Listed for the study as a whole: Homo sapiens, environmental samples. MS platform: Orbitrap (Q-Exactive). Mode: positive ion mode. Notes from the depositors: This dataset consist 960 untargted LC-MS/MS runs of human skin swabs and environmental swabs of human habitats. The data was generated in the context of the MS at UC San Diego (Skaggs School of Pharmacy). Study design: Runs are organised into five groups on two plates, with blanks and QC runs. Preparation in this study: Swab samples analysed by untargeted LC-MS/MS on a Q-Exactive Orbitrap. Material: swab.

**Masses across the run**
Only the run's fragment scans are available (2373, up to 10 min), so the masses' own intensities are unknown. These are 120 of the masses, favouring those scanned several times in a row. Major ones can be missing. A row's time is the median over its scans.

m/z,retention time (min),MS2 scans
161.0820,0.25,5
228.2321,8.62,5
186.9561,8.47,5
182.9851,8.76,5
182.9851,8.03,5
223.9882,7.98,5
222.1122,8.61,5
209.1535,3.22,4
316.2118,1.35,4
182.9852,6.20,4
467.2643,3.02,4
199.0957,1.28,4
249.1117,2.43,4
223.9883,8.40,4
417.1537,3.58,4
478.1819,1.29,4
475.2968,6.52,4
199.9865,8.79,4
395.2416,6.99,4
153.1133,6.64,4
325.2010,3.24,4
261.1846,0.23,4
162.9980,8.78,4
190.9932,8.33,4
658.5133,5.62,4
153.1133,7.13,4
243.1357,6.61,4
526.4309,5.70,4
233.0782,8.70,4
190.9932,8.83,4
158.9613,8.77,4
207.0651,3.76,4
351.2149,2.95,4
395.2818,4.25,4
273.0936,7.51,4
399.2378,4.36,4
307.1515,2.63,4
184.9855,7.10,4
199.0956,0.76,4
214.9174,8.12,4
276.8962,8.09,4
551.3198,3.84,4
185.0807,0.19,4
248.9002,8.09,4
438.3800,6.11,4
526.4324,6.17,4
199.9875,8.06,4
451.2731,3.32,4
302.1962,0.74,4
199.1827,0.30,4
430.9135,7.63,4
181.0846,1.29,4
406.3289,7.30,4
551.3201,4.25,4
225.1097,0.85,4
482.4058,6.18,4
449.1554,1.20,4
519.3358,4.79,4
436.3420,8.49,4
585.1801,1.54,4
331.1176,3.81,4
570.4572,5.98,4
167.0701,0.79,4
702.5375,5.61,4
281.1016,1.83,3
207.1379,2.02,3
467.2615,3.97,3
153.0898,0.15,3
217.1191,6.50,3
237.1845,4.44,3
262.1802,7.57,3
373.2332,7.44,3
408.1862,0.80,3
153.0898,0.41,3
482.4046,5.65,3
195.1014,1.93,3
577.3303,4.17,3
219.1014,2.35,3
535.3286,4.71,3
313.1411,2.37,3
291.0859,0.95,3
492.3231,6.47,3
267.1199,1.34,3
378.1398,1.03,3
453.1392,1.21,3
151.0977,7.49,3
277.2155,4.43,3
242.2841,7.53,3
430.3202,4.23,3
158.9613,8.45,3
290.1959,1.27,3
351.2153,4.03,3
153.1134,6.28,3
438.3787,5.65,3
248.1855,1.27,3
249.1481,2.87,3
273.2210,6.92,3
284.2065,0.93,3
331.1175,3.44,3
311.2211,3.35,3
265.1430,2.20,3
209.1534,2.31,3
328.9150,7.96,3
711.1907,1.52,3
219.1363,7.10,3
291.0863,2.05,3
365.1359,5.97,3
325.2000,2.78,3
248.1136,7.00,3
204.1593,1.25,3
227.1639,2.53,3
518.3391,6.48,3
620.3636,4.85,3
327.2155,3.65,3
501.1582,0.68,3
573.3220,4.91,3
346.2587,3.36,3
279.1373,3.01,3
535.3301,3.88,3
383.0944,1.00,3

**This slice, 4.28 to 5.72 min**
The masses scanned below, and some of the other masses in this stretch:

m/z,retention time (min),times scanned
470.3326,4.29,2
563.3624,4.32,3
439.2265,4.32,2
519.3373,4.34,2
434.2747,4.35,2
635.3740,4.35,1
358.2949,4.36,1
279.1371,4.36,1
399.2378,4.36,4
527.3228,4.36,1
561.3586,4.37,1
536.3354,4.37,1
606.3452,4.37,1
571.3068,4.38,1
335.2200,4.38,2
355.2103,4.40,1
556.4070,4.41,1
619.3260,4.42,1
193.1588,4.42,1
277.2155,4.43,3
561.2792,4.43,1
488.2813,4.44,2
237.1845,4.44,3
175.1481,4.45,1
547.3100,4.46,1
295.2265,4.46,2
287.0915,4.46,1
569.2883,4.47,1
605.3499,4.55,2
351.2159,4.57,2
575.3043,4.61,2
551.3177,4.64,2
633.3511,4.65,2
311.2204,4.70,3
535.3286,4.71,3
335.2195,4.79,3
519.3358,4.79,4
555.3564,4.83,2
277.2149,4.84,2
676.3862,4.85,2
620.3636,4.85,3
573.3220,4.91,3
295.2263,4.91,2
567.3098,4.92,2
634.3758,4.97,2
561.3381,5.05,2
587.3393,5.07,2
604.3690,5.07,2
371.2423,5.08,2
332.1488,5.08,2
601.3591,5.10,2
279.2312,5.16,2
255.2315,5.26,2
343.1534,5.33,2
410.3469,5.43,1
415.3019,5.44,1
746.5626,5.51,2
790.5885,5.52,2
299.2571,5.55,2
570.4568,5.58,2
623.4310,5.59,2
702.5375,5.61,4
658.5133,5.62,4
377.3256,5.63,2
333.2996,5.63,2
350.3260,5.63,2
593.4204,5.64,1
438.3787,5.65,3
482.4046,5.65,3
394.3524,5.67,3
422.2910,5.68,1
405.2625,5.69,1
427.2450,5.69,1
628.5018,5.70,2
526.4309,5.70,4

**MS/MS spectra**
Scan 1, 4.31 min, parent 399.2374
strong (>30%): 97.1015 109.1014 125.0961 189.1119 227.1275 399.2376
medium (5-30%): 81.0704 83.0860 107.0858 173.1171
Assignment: Peaks explained: 227.1275 C12H19O4+, 189.1119 C9H17O4+, 109.1014 C8H13+, 97.1015 C7H13+. Likely formula C21H34O7 ([M+H]+, ion C21H35O7+). (p = 0.73)

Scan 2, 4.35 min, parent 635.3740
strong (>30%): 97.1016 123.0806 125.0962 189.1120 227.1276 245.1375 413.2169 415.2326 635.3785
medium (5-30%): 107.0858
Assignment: By mass alone: 107.0858 C8H11+, 97.1016 C7H13+. Candidate ion formulas, none certain: C30H55N2O12+, score 0.38.

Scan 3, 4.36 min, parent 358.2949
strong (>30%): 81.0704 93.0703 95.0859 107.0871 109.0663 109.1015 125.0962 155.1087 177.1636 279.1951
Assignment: Likely formula C20H36O4 ([M+NH4]+, ion C20H40NO4+). This scan alone may not settle the call. (p = 0.72)

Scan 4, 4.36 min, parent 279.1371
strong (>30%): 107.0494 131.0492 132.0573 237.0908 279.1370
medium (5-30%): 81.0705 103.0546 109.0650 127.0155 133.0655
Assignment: Precursor loses C3H6 to 237.0908. Best ion formula, uncertain: C19H19O2+. (p = 0.68)

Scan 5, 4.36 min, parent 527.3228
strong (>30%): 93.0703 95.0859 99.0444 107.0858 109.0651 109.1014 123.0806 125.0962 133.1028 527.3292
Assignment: By mass alone: 109.0651 C7H9O+, 107.0858 C8H11+, 99.0444 C5H7O2+, 95.0859 C7H11+, 93.0703 C7H9+. Candidate ion formulas, none certain: C28H47O9+, score 0.12. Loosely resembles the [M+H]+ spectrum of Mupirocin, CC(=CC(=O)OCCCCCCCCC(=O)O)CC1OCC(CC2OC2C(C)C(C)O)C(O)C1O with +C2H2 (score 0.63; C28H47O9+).

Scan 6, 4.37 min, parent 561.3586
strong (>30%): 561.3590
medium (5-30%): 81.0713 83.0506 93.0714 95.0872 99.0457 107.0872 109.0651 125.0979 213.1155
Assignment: Best ion formula, uncertain: C27H54NaO10+. Another ion of the same compound would help confirm this.

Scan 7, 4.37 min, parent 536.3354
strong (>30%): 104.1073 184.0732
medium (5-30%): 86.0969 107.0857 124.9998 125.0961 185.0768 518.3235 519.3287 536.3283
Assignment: Peaks explained: 184.0732 C5H15NO4P+, 104.1073 C5H14NO+. Tentatively the lipid LPC 18:2;O (C26H50NO8P, [M+H]+). (p = 0.81)

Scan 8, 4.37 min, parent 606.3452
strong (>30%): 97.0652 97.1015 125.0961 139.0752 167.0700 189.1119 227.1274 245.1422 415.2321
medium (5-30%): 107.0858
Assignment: Best ion formula, uncertain: C29H52NO12+.

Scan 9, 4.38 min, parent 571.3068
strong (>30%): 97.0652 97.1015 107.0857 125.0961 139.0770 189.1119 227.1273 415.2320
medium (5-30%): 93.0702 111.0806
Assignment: By mass alone: 111.0806 C7H11O+, 107.0857 C8H11+, 97.1015 C7H13+, 97.0652 C6H9O+, 93.0702 C7H9+. Candidate ion formulas, none certain: C24H47N2O13+, score 0.28.

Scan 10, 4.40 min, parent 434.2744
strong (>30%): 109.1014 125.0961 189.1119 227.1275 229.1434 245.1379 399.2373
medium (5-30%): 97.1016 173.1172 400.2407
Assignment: Precursor loses H2O + NH3 to 399.2373. Likely formula C21H36O8 ([M+NH4]+, ion C21H40NO8+). (p = 0.99)

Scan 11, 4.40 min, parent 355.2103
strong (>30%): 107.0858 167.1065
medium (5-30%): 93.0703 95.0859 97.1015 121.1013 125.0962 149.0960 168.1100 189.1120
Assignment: Likely formula C19H30O6 ([M+H]+, ion C19H31O6+). (p = 0.87)

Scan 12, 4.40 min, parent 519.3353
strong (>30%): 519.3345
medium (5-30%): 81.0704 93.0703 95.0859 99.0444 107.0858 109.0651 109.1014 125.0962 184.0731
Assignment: By mass alone: 109.1014 C8H13+, 107.0858 C8H11+, 99.0444 C5H7O2+, 95.0859 C7H11+, 93.0703 C7H9+.

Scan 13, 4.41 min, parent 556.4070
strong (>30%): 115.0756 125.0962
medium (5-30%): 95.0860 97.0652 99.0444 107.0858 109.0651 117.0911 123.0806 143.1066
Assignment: Likely formula C27H54O10 ([M+NH4]+, ion C27H58NO10+). This scan alone may not settle the call. (p = 0.74)

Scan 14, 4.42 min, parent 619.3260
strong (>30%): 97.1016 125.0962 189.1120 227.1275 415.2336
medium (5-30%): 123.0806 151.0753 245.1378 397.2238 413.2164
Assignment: By mass alone: 97.1016 C7H13+. Candidate ion formulas, none certain: C37H47O8+, score 0.66. The first would be C37H46O8 as [M+H]+.

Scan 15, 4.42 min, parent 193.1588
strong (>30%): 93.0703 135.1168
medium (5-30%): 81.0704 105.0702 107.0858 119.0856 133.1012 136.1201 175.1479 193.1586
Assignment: Precursor loses H2O to 175.1479. Likely formula C13H20O ([M+H]+, ion C13H21O+). (p = 0.80).
Ranked candidates for C13H20O [M+H]+:
Ionone, CC(=O)C=CC1C(C)=CCCC1(C)C, p=10%
1-(3-methyl-6-prop-1-en-2-ylcyclohex-2-en-1-yl)propan-2-one, C=C(C)C1CCC(C)=CC1CC(C)=O, p=5%
pseudoionone, CC(=O)C=CC=C(C)CCC=C(C)C, p=4%
other, p=81%

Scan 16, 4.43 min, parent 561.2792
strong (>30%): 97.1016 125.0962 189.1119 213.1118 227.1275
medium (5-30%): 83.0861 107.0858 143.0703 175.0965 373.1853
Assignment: By mass alone: 143.0703 C7H11O3+, 107.0858 C8H11+, 97.1016 C7H13+, 83.0861 C6H11+. Candidate ion formulas, none certain: C29H41N2O9+, score 0.26.

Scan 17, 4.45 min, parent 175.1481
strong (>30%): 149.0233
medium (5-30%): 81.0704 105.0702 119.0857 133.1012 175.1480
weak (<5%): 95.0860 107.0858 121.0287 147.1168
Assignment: Precursor loses C4H8 to 119.0857. Composition C13H19+; not identified further. Another ion of the same compound would help confirm this. Much of the strong signal is not assigned to this ion.

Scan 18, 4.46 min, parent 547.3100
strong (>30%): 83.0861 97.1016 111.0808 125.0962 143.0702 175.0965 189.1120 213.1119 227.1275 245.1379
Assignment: Best ion formula, uncertain: C27H47O11+.

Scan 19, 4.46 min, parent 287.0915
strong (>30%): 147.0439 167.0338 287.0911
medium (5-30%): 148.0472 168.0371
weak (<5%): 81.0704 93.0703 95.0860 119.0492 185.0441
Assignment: C16H14O5, [M+H]+: Sakuranetin or an isomer (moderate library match). COc1cc(O)c2c(c1)OC(c1ccc(O)cc1)CC2=O

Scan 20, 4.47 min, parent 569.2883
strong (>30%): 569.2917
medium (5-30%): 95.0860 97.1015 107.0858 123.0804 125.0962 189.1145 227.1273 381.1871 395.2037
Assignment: By mass alone: 107.0858 C8H11+, 97.1015 C7H13+, 95.0860 C7H11+.

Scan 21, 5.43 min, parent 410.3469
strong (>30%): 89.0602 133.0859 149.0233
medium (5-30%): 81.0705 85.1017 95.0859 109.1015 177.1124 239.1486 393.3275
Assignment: Composition C21H48NO6+; not identified further. Another ion of the same compound would help confirm this. (p = 0.94)

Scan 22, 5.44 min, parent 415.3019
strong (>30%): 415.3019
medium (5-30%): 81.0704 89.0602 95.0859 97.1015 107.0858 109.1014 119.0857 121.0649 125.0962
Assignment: Likely formula C21H44O6 ([M+Na]+, ion C21H44NaO6+). Another ion of the same compound would help confirm this. (p = 0.91)

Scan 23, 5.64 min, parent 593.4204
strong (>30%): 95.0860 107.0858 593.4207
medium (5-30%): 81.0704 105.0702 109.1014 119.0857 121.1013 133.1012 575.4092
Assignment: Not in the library, but it fragments like a known compound (C#CCOC(=O)C1(C)CCC2(C)CCC3(C)C(=C2C1)CC(=O)C1C2(C)CCC(OC(C)=O)C(C)(C)C2CCC13C) offset by +42.0470 = +C3H6. (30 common, 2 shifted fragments) So [M+H]+ of C38H56O5. The formula is firmer than the structure.

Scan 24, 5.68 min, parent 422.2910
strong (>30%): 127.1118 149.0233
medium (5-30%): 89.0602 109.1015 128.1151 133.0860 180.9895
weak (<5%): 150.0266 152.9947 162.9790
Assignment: Composition C24H40NO5+; not identified further. (p = 0.94).
Ranked candidates for C24H36O5 [M+NH4]+:
CCCCC(CC)COC(=O)c1ccccc1C(=O)OCC(CC)CCC(C)=O (in silico), p=11%
other, p=89%

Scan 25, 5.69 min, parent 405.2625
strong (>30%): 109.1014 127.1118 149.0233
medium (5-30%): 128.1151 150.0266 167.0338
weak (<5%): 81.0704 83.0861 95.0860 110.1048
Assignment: Assigned product ions: 149.0233 C8H5O3+, 127.1118 C8H15O+, 109.1014 C8H13+. Likely formula C24H36O5 ([M+H]+, ion C24H37O5+). (p = 0.97) Likely class: Benzene and substituted derivatives.

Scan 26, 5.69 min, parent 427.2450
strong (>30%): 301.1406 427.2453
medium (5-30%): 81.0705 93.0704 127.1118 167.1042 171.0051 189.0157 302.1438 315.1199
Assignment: Appears at about the same time as scan 25, and the two masses fit one molecule, C24H36O5, as [M+H]+ there and [M+Na]+ here. So this ion is probably C24H36NaO5+.

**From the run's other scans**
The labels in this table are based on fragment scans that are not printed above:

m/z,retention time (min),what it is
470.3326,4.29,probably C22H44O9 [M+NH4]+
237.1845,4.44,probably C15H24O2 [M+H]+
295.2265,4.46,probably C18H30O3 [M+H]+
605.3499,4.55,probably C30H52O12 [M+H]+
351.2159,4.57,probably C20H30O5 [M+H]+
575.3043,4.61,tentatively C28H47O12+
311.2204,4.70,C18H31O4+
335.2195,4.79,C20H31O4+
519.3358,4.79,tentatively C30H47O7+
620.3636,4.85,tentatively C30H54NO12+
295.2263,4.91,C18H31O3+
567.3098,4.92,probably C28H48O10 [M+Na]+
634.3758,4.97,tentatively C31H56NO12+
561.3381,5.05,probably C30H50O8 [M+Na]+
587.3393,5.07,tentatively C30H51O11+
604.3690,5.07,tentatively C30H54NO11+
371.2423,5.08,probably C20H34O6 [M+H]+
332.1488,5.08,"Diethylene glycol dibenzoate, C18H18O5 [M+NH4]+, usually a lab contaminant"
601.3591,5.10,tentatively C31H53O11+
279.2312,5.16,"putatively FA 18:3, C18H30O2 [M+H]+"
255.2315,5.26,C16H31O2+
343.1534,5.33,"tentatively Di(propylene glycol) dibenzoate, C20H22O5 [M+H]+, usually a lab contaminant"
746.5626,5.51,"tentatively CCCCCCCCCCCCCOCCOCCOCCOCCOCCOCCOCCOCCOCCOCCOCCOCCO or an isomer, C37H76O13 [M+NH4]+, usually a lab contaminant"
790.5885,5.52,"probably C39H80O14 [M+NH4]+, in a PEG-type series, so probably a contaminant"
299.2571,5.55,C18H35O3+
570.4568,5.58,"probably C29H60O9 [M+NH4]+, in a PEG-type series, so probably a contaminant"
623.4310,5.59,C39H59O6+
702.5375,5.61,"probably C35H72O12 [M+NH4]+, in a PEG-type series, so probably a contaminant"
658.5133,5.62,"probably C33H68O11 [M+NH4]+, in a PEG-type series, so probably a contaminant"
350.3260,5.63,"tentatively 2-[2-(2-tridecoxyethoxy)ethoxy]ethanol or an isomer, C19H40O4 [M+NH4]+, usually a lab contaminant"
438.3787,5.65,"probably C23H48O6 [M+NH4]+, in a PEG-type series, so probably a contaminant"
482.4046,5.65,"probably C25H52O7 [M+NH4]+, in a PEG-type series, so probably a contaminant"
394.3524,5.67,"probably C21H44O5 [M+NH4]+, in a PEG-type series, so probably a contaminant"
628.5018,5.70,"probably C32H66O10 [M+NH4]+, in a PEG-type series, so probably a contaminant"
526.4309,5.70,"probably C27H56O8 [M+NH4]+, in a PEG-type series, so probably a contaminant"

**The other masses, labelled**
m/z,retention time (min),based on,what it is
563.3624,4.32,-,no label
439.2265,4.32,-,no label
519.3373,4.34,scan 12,no label
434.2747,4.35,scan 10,probably C21H36O8 [M+NH4]+
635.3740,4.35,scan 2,no label
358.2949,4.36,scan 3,probably C20H36O4 [M+NH4]+
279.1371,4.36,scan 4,tentatively C19H19O2+
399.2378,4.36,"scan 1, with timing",probably [M+H-H2O]+ of the molecule that gives 434.2747 (C21H36O8)
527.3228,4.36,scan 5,no label
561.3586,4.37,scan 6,tentatively C27H54NaO10+
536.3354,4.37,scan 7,"tentatively LPC 18:2;O, C26H50NO8P [M+H]+"
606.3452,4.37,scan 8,tentatively C29H52NO12+
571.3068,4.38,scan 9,no label
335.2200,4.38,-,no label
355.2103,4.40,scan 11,probably C19H30O6 [M+H]+
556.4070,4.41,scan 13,probably C27H54O10 [M+NH4]+
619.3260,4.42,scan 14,no label
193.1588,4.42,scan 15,probably C13H20O [M+H]+
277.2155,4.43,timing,probably [M+H-H2O]+ of the molecule that gives 295.2265 (C18H30O3)
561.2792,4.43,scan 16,no label
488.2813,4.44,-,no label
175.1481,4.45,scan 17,probably C13H19+ (the spectrum may be mixed)
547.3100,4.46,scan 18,tentatively C27H47O11+
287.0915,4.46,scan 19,"tentatively Sakuranetin or an isomer, C16H14O5 [M+H]+"
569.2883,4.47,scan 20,no label
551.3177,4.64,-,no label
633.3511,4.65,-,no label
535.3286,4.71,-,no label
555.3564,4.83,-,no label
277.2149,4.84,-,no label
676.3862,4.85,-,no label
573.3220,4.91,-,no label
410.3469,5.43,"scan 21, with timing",probably [M+NH4]+ of the molecule that gives 415.3019 (C21H44O6)
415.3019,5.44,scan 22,probably C21H44O6 [M+Na]+
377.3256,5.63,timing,"probably [M+H]+ of the molecule that gives 394.3524 (C21H44O5), in a PEG-type series, so probably a contaminant"
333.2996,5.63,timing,"probably [M+H]+ of the molecule that gives 350.3260 (tentatively 2-[2-(2-tridecoxyethoxy)ethoxy]ethanol or an isomer), usually a lab contaminant"
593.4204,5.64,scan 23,probably C38H56O5 [M+H]+
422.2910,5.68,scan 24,C24H40NO5+
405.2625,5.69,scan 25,probably C24H36O5 [M+H]+
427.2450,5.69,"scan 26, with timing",probably [M+Na]+ of the molecule that gives 405.2625 (C24H36O5)

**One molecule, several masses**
- At 4.35 min, 2 masses probably come from one molecule, C21H36O8: 434.2747 [M+NH4]+ and 399.2378 [M+H-H2O]+.
- At 4.46 min, 2 masses probably come from one molecule, C18H30O3: 295.2265 [M+H]+ and 277.2155 [M+H-H2O]+.
- At 5.44 min, 2 masses probably come from one molecule, C21H44O6: 415.3019 [M+Na]+ and 410.3469 [M+NH4]+.
- At 5.63 min, 2 masses probably come from one molecule, tentatively 2-[2-(2-tridecoxyethoxy)ethoxy]ethanol or an isomer (C19H40O4), usually a lab contaminant: 350.3260 [M+NH4]+ and 333.2996 [M+H]+.
- At 5.67 min, 2 masses probably come from one molecule, C21H44O5, in a PEG-type series, so probably a contaminant: 394.3524 [M+NH4]+ and 377.3256 [M+H]+.
- At 5.69 min, 2 masses probably come from one molecule, C24H36O5: 405.2625 [M+H]+ and 427.2450 [M+Na]+.